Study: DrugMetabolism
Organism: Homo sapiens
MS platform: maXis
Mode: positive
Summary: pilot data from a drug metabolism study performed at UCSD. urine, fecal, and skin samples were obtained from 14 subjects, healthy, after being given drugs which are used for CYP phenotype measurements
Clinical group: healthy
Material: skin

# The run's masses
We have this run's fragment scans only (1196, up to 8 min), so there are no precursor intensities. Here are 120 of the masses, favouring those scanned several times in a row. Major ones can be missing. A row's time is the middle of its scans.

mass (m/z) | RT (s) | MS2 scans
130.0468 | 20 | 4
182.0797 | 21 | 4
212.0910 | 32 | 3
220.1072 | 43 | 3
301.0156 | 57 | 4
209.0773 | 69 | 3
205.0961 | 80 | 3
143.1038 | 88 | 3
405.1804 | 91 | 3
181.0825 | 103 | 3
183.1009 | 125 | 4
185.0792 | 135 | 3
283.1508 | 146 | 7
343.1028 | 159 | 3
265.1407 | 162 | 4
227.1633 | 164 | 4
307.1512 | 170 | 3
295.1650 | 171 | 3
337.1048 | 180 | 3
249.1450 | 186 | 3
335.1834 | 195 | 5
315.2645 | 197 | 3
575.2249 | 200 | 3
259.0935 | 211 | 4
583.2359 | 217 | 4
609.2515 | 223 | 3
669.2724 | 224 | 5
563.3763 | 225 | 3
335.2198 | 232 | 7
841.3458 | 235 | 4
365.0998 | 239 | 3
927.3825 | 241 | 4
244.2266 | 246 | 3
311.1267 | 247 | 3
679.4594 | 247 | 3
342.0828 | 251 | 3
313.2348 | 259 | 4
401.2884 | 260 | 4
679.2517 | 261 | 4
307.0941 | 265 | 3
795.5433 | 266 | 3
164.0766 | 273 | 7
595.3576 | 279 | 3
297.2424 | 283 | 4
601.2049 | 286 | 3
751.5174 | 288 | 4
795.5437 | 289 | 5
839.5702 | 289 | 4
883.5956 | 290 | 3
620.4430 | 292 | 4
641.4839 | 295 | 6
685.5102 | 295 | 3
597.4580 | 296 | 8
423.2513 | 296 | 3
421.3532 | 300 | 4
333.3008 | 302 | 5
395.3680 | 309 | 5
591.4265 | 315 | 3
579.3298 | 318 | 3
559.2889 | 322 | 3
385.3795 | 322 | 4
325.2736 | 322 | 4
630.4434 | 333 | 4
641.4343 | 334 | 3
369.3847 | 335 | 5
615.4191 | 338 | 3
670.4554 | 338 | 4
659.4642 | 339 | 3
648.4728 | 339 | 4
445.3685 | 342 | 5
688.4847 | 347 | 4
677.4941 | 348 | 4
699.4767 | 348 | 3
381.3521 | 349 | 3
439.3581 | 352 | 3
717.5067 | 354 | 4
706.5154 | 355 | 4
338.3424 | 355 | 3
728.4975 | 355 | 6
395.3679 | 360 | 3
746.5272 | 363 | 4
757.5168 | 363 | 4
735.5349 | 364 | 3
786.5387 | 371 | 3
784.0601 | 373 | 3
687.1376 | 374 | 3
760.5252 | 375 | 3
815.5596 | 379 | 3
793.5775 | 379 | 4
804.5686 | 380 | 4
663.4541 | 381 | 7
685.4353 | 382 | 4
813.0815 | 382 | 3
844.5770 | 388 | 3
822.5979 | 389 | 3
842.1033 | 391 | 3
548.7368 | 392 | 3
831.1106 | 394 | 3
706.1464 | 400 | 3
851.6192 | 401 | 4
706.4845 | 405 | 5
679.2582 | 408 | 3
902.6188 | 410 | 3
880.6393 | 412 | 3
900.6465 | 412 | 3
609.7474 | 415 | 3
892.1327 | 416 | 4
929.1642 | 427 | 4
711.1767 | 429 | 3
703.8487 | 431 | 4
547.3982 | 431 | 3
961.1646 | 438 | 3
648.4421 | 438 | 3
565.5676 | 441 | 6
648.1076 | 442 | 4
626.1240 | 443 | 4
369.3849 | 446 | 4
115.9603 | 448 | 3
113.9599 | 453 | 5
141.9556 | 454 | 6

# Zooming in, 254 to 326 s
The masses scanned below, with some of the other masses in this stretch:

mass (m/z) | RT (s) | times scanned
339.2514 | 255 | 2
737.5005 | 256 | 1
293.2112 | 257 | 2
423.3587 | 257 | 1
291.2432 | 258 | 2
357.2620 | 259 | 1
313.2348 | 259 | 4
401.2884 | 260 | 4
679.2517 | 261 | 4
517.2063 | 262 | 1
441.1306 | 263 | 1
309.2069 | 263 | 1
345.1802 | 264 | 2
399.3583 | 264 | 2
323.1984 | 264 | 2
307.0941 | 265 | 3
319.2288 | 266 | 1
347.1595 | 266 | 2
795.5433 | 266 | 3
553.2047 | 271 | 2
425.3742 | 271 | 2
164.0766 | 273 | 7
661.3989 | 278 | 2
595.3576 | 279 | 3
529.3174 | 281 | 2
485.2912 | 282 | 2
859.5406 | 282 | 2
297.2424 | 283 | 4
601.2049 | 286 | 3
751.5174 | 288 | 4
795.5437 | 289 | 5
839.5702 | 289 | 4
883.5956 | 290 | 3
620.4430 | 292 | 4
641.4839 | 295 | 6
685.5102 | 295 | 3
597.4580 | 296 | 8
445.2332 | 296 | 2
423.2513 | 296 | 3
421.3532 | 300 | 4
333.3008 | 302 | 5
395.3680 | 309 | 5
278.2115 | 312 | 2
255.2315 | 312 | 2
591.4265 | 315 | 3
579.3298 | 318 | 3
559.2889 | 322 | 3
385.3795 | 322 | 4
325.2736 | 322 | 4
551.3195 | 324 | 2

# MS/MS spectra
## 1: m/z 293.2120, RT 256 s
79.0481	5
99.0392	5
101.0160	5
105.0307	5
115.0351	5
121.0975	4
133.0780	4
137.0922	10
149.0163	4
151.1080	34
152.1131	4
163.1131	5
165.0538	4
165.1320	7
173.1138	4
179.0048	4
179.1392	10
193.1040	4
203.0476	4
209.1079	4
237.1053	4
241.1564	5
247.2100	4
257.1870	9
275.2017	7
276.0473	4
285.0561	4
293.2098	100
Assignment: Best ion formula, uncertain: C18H29O3+.

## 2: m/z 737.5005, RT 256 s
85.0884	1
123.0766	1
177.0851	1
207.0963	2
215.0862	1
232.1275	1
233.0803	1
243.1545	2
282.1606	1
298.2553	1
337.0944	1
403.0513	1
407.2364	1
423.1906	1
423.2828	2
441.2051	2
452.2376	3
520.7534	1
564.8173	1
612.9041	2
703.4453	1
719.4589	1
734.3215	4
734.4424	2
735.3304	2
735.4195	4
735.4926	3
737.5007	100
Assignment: Best ion formula, uncertain: C36H74NaO13+. This ion alone may not settle the call.

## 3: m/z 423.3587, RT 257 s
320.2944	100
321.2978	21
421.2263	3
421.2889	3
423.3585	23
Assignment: C25H47N2O3+; most likely C25H46N2O3 as [M+H]+. No structure assigned. Likely class: Carboxylic acids and derivatives.
Peak formulas, by exact mass:
  423.3585 = precursor
  320.2944 = C21H38NO+ (loss of C4H9NO2)
Structure candidates for C25H46N2O3 [M+H]+, most likely first:
  CCCCCC=CCC=CCCCCCCCC(=O)NCCC[N+](C)(C)CC(=O)[O-]: 46%
  other: 54%

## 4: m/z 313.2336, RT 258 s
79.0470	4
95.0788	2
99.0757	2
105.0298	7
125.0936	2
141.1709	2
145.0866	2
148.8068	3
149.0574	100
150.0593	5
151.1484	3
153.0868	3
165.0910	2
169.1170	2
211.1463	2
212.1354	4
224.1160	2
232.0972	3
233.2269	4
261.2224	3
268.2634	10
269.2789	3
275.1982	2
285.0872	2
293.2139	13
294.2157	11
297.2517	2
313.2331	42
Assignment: C18H33O4+; most likely C18H32O4 as [M+H]+. No structure assigned. This scan alone may not settle the call.
Peak formulas, by exact mass:
  313.2331 = precursor
  149.0574 = C9H9O2+

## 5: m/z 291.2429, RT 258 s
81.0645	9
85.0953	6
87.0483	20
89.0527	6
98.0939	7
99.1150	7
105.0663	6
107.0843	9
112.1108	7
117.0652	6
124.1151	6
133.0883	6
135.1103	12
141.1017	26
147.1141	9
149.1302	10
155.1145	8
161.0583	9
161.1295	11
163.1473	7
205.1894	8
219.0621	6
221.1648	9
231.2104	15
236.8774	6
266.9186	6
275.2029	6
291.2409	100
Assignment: The ion is C18H31N2O+. This scan alone may not settle the call.

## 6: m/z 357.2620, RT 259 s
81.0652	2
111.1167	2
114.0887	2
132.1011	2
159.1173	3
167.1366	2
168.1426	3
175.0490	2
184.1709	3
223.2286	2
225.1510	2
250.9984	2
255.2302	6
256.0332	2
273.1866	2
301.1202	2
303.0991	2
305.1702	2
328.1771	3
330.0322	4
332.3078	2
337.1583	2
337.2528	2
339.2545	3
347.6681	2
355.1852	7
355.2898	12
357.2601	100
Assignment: Mass differences fit HF to 337.2528. Low-mass fragments fit 111.1167 C8H15+.

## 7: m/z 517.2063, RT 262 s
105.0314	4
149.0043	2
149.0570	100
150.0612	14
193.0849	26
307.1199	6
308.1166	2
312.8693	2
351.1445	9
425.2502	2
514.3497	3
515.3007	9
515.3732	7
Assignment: Best ion formula, uncertain: C27H33O10+. This ion alone may not settle the call. Some main peaks are unassigned, so the spectrum may be mixed.

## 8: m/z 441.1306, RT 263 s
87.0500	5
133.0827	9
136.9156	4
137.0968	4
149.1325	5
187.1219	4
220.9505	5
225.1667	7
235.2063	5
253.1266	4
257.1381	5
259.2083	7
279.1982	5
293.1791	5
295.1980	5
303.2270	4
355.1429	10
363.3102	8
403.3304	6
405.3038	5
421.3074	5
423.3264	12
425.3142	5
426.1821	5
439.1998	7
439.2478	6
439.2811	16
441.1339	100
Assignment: Low-mass fragments fit 149.1325 C11H17+, 137.0968 C9H13O+.

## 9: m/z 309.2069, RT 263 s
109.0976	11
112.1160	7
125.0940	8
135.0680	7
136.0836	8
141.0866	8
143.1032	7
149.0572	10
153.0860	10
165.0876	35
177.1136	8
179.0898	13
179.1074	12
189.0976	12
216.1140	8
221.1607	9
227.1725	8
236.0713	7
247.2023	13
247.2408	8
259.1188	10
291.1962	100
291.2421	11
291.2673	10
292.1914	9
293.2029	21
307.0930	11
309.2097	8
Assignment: Best ion formula, uncertain: C18H29O4+. This scan alone may not settle the call.

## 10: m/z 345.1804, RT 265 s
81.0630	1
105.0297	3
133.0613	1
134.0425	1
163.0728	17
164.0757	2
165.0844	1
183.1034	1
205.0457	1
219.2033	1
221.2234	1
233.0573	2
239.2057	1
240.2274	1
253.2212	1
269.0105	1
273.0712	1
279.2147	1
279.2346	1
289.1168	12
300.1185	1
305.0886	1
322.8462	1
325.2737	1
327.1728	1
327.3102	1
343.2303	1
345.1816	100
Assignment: Best ion formula, uncertain: C19H25N2O4+. This scan alone may not settle the call.

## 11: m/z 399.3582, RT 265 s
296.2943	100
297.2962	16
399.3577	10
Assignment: [M+H]+ of C23H46N2O3; probably pendecamaine, CCCCCCCCCCCCCCCC(=O)NCCC[N+](C)(C)CC(=O)[O-] or a near isomer.
Peak formulas, by exact mass:
  399.3577 = precursor
  296.2943 = C19H38NO+ (loss of C4H9NO2)

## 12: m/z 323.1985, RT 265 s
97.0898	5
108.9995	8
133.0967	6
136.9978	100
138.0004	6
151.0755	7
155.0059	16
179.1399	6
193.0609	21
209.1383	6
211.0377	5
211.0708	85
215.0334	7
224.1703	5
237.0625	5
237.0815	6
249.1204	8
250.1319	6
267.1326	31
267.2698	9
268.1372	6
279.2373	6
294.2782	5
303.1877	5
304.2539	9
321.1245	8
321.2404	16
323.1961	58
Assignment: C15H32O5P+; most likely C15H31O5P as [M+H]+. No structure assigned. This scan alone may not settle the call.
Peak formulas, by exact mass:
  323.1961 = precursor
  267.1326 = C11H24O5P+ (loss of C4H8)
  211.0708 = C7H16O5P+ (loss of C8H16)
  193.0609 = C7H14O4P+ (loss of C8H18O)
  151.0755 = C9H11O2+
  136.9978 = C3H6O4P+ (loss of C12H26O)

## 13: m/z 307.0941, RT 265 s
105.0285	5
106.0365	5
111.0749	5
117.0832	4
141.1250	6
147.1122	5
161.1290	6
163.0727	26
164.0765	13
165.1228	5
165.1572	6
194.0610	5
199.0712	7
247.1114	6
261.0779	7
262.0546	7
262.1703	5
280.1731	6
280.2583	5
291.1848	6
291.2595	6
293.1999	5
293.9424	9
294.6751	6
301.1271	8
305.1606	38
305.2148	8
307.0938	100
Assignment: Best ion formula, uncertain: C17H16NaO4+. This scan alone may not settle the call.

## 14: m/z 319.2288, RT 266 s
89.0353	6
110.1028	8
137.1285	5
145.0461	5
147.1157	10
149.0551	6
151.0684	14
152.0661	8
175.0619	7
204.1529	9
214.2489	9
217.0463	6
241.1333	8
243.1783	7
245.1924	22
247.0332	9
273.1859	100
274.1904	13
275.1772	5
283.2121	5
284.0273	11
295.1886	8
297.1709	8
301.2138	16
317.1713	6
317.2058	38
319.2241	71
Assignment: Best ion formula, uncertain: C20H31O3+. This scan alone may not settle the call.
Peak formulas, by exact mass:
  319.2241 = precursor
  301.2138 = C20H29O2+ (loss of H2O)
  273.1859 = C18H25O2+ (loss of C2H6O)
  147.1157 = C11H15+ (loss of C9H16O3)
Structure candidates for C20H30O3 [M+H]+, most likely first:
  1-(4-hydroxy-3-methoxyphenyl)tridec-4-en-3-one, CCCCCCCCC=CC(=O)CCc1ccc(O)c(OC)c1: 18%
  1-(4-hydroxy-3-methoxyphenyl)tridec-3-en-5-one, CCCCCCCCC(=O)C=CCCc1ccc(O)c(OC)c1: 7%
  1-(4-hydroxy-3-methoxyphenyl)-11-methyldodec-9-en-3-one, COc1cc(CCC(=O)CCCCCC=CC(C)C)ccc1O: 6%
  1-(4-hydroxy-3-methoxyphenyl)tridec-4-en-6-one, CCCCCCCC(=O)C=CCCCc1ccc(O)c(OC)c1: 4%
  other: 65%

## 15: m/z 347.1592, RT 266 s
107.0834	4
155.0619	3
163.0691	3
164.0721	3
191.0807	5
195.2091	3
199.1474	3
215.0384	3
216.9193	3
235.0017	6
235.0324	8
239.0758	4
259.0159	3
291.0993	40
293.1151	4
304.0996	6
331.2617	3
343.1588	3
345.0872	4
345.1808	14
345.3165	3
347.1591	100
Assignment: Best ion formula, uncertain: C14H29NaO6P+. This scan alone may not settle the call.

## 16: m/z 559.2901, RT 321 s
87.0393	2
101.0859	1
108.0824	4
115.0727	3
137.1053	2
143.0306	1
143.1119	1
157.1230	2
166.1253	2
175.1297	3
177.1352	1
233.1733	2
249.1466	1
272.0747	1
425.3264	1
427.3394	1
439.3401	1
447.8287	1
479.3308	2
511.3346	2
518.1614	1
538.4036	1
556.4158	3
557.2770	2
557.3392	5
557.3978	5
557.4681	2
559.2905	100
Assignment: Mass differences fit SO3 to 479.3308. Low-mass fragments fit 157.1230 C9H17O2+.

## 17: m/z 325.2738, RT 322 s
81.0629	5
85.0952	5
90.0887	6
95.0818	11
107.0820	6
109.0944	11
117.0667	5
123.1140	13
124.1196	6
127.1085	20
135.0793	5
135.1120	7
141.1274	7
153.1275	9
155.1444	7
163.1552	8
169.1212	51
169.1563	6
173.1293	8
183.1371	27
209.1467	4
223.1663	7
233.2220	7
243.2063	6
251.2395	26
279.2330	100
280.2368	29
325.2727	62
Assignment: Tentatively the lipid FA 18:2;O ethyl ester (C20H36O3, [M+H]+).
Peak formulas, by exact mass:
  325.2727 = precursor
  279.2330 = C18H31O2+ (loss of C2H6O)
  223.1663 = C14H23O2+ (loss of C6H14O)
  183.1371 = C11H19O2+ (loss of C9H18O)
  169.1563 = C11H21O+ (loss of C9H16O2)
  169.1212 = C10H17O2+ (loss of C10H20O)
  153.1275 = C10H17O+ (loss of C10H20O2)
  141.1274 = C9H17O+ (loss of C11H20O2)
  135.0793 = C9H11O+

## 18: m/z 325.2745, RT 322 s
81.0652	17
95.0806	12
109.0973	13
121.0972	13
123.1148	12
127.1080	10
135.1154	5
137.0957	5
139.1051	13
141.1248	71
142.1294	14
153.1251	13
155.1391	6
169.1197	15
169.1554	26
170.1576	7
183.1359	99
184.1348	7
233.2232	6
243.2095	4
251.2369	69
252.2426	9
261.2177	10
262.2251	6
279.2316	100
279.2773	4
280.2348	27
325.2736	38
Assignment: Tentatively the lipid FA 18:2;O ethyl ester (C20H36O3, [M+H]+).
Peak formulas, by exact mass:
  325.2736 = precursor
  279.2316 = C18H31O2+ (loss of C2H6O)
  261.2177 = C18H29O+
  251.2369 = C17H31O+ (loss of C3H6O2)
  243.2095 = C18H27+
  233.2232 = C17H29+ (loss of C3H8O3)
  183.1359 = C11H19O2+ (loss of C9H18O)
  169.1197 = C10H17O2+ (loss of C10H20O)
  153.1251 = C10H17O+ (loss of C10H20O2)
  137.0957 = C9H13O+ (loss of C11H24O2)
  135.1154 = C10H15+ (loss of C10H22O3)
  123.1148 = C9H15+

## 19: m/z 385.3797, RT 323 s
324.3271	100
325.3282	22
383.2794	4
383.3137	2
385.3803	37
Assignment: C23H49N2O2+; most likely C23H48N2O2 as [M+H]+. No structure assigned. This scan alone may not settle the call.
Peak formulas, by exact mass:
  385.3803 = precursor
  324.3271 = C21H42NO+ (loss of C2H7NO)
Structure candidates for C23H48N2O2 [M+H]+, most likely first:
  N,N-dimethyl-3-(octadecanoylamino)propan-1-amine oxide, CCCCCCCCCCCCCCCCCC(=O)NCCC[N+](C)(C)[O-]: 31%
  other: 69%

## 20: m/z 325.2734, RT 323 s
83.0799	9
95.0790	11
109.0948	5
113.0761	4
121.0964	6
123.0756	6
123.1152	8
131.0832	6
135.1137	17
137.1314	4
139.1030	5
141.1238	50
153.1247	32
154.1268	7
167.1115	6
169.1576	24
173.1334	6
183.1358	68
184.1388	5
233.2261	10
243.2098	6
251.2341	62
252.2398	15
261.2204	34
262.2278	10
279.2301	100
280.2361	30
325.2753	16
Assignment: C20H37O3+; most likely C20H36O3 as [M+H]+. No structure assigned.
Peak formulas, by exact mass:
  325.2753 = precursor
  279.2301 = C18H31O2+ (loss of C2H6O)
  261.2204 = C18H29O+
  251.2341 = C17H31O+ (loss of C3H6O2)
  243.2098 = C18H27+
  233.2261 = C17H29+ (loss of C3H8O3)
  183.1358 = C11H19O2+ (loss of C9H18O)
  173.1334 = C13H17+
  169.1576 = C11H21O+ (loss of C9H16O2)
  137.1314 = C10H17+ (loss of C10H20O3)
  123.1152 = C9H15+

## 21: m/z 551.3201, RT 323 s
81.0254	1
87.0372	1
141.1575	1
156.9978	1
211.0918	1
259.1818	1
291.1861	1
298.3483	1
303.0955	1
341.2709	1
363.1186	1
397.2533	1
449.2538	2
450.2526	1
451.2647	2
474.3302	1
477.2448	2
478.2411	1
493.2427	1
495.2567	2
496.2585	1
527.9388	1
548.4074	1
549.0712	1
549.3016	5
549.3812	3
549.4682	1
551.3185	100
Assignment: Mass differences fit C4H8 to 495.2567.

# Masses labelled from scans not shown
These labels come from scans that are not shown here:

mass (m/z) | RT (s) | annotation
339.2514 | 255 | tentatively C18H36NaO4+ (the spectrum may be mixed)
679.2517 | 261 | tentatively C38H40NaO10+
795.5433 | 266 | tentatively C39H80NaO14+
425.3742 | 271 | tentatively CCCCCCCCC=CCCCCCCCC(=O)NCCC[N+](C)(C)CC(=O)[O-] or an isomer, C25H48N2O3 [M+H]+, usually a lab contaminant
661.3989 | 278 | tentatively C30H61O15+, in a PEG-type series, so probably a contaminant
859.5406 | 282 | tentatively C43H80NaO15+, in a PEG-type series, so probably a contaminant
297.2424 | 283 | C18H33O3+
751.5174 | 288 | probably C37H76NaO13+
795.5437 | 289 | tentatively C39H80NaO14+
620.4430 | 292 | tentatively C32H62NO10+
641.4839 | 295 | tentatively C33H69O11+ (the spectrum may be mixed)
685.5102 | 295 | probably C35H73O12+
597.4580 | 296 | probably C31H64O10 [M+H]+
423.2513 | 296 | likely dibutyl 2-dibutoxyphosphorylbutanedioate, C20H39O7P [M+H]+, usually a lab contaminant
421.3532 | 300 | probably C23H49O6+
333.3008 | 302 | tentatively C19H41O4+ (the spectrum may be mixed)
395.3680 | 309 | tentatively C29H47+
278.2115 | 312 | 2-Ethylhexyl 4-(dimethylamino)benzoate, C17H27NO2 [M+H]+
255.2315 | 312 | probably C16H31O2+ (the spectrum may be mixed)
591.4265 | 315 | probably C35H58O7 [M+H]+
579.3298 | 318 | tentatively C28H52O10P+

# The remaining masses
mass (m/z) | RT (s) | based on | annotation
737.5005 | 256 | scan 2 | tentatively C36H74NaO13+
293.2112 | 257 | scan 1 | tentatively C18H29O3+
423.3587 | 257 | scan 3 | probably C25H46N2O3 [M+H]+
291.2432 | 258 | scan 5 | probably C18H31N2O+
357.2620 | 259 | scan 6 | not assigned
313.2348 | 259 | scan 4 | probably C18H32O4 [M+H]+
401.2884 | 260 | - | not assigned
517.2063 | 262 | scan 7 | tentatively C27H33O10+ (the spectrum may be mixed)
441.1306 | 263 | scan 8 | not assigned
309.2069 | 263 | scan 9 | tentatively C18H29O4+
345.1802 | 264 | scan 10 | tentatively C19H25N2O4+
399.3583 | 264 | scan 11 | likely pendecamaine or an isomer, C23H46N2O3 [M+H]+, usually a lab contaminant
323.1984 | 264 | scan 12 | probably C15H31O5P [M+H]+
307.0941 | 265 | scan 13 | tentatively C17H16NaO4+
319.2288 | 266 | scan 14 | tentatively C20H31O3+
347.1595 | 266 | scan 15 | tentatively C14H29NaO6P+
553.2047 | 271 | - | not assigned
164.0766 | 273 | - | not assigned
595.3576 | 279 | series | likely a PEG-type polymer or detergent, in a series 44.026 Da apart in neutral mass
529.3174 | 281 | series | likely a PEG-type polymer or detergent, in a series 44.026 Da apart in neutral mass
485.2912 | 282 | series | likely a PEG-type polymer or detergent, in a series 44.026 Da apart in neutral mass
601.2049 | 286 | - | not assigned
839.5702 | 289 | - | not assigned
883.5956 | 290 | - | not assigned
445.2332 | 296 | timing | probably [M+Na]+ of the molecule that gives 423.2513 (likely dibutyl 2-dibutoxyphosphorylbutanedioate), usually a lab contaminant
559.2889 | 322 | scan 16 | not assigned
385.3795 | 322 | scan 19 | probably C23H48N2O2 [M+H]+
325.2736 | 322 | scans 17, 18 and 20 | tentatively FA 18:2;O ethyl ester, C20H36O3 [M+H]+
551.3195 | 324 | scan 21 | not assigned

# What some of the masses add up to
- At 296 s, 2 masses probably come from one molecule, likely dibutyl 2-dibutoxyphosphorylbutanedioate (C20H39O7P), usually a lab contaminant: 423.2513 [M+H]+ and 445.2332 [M+Na]+.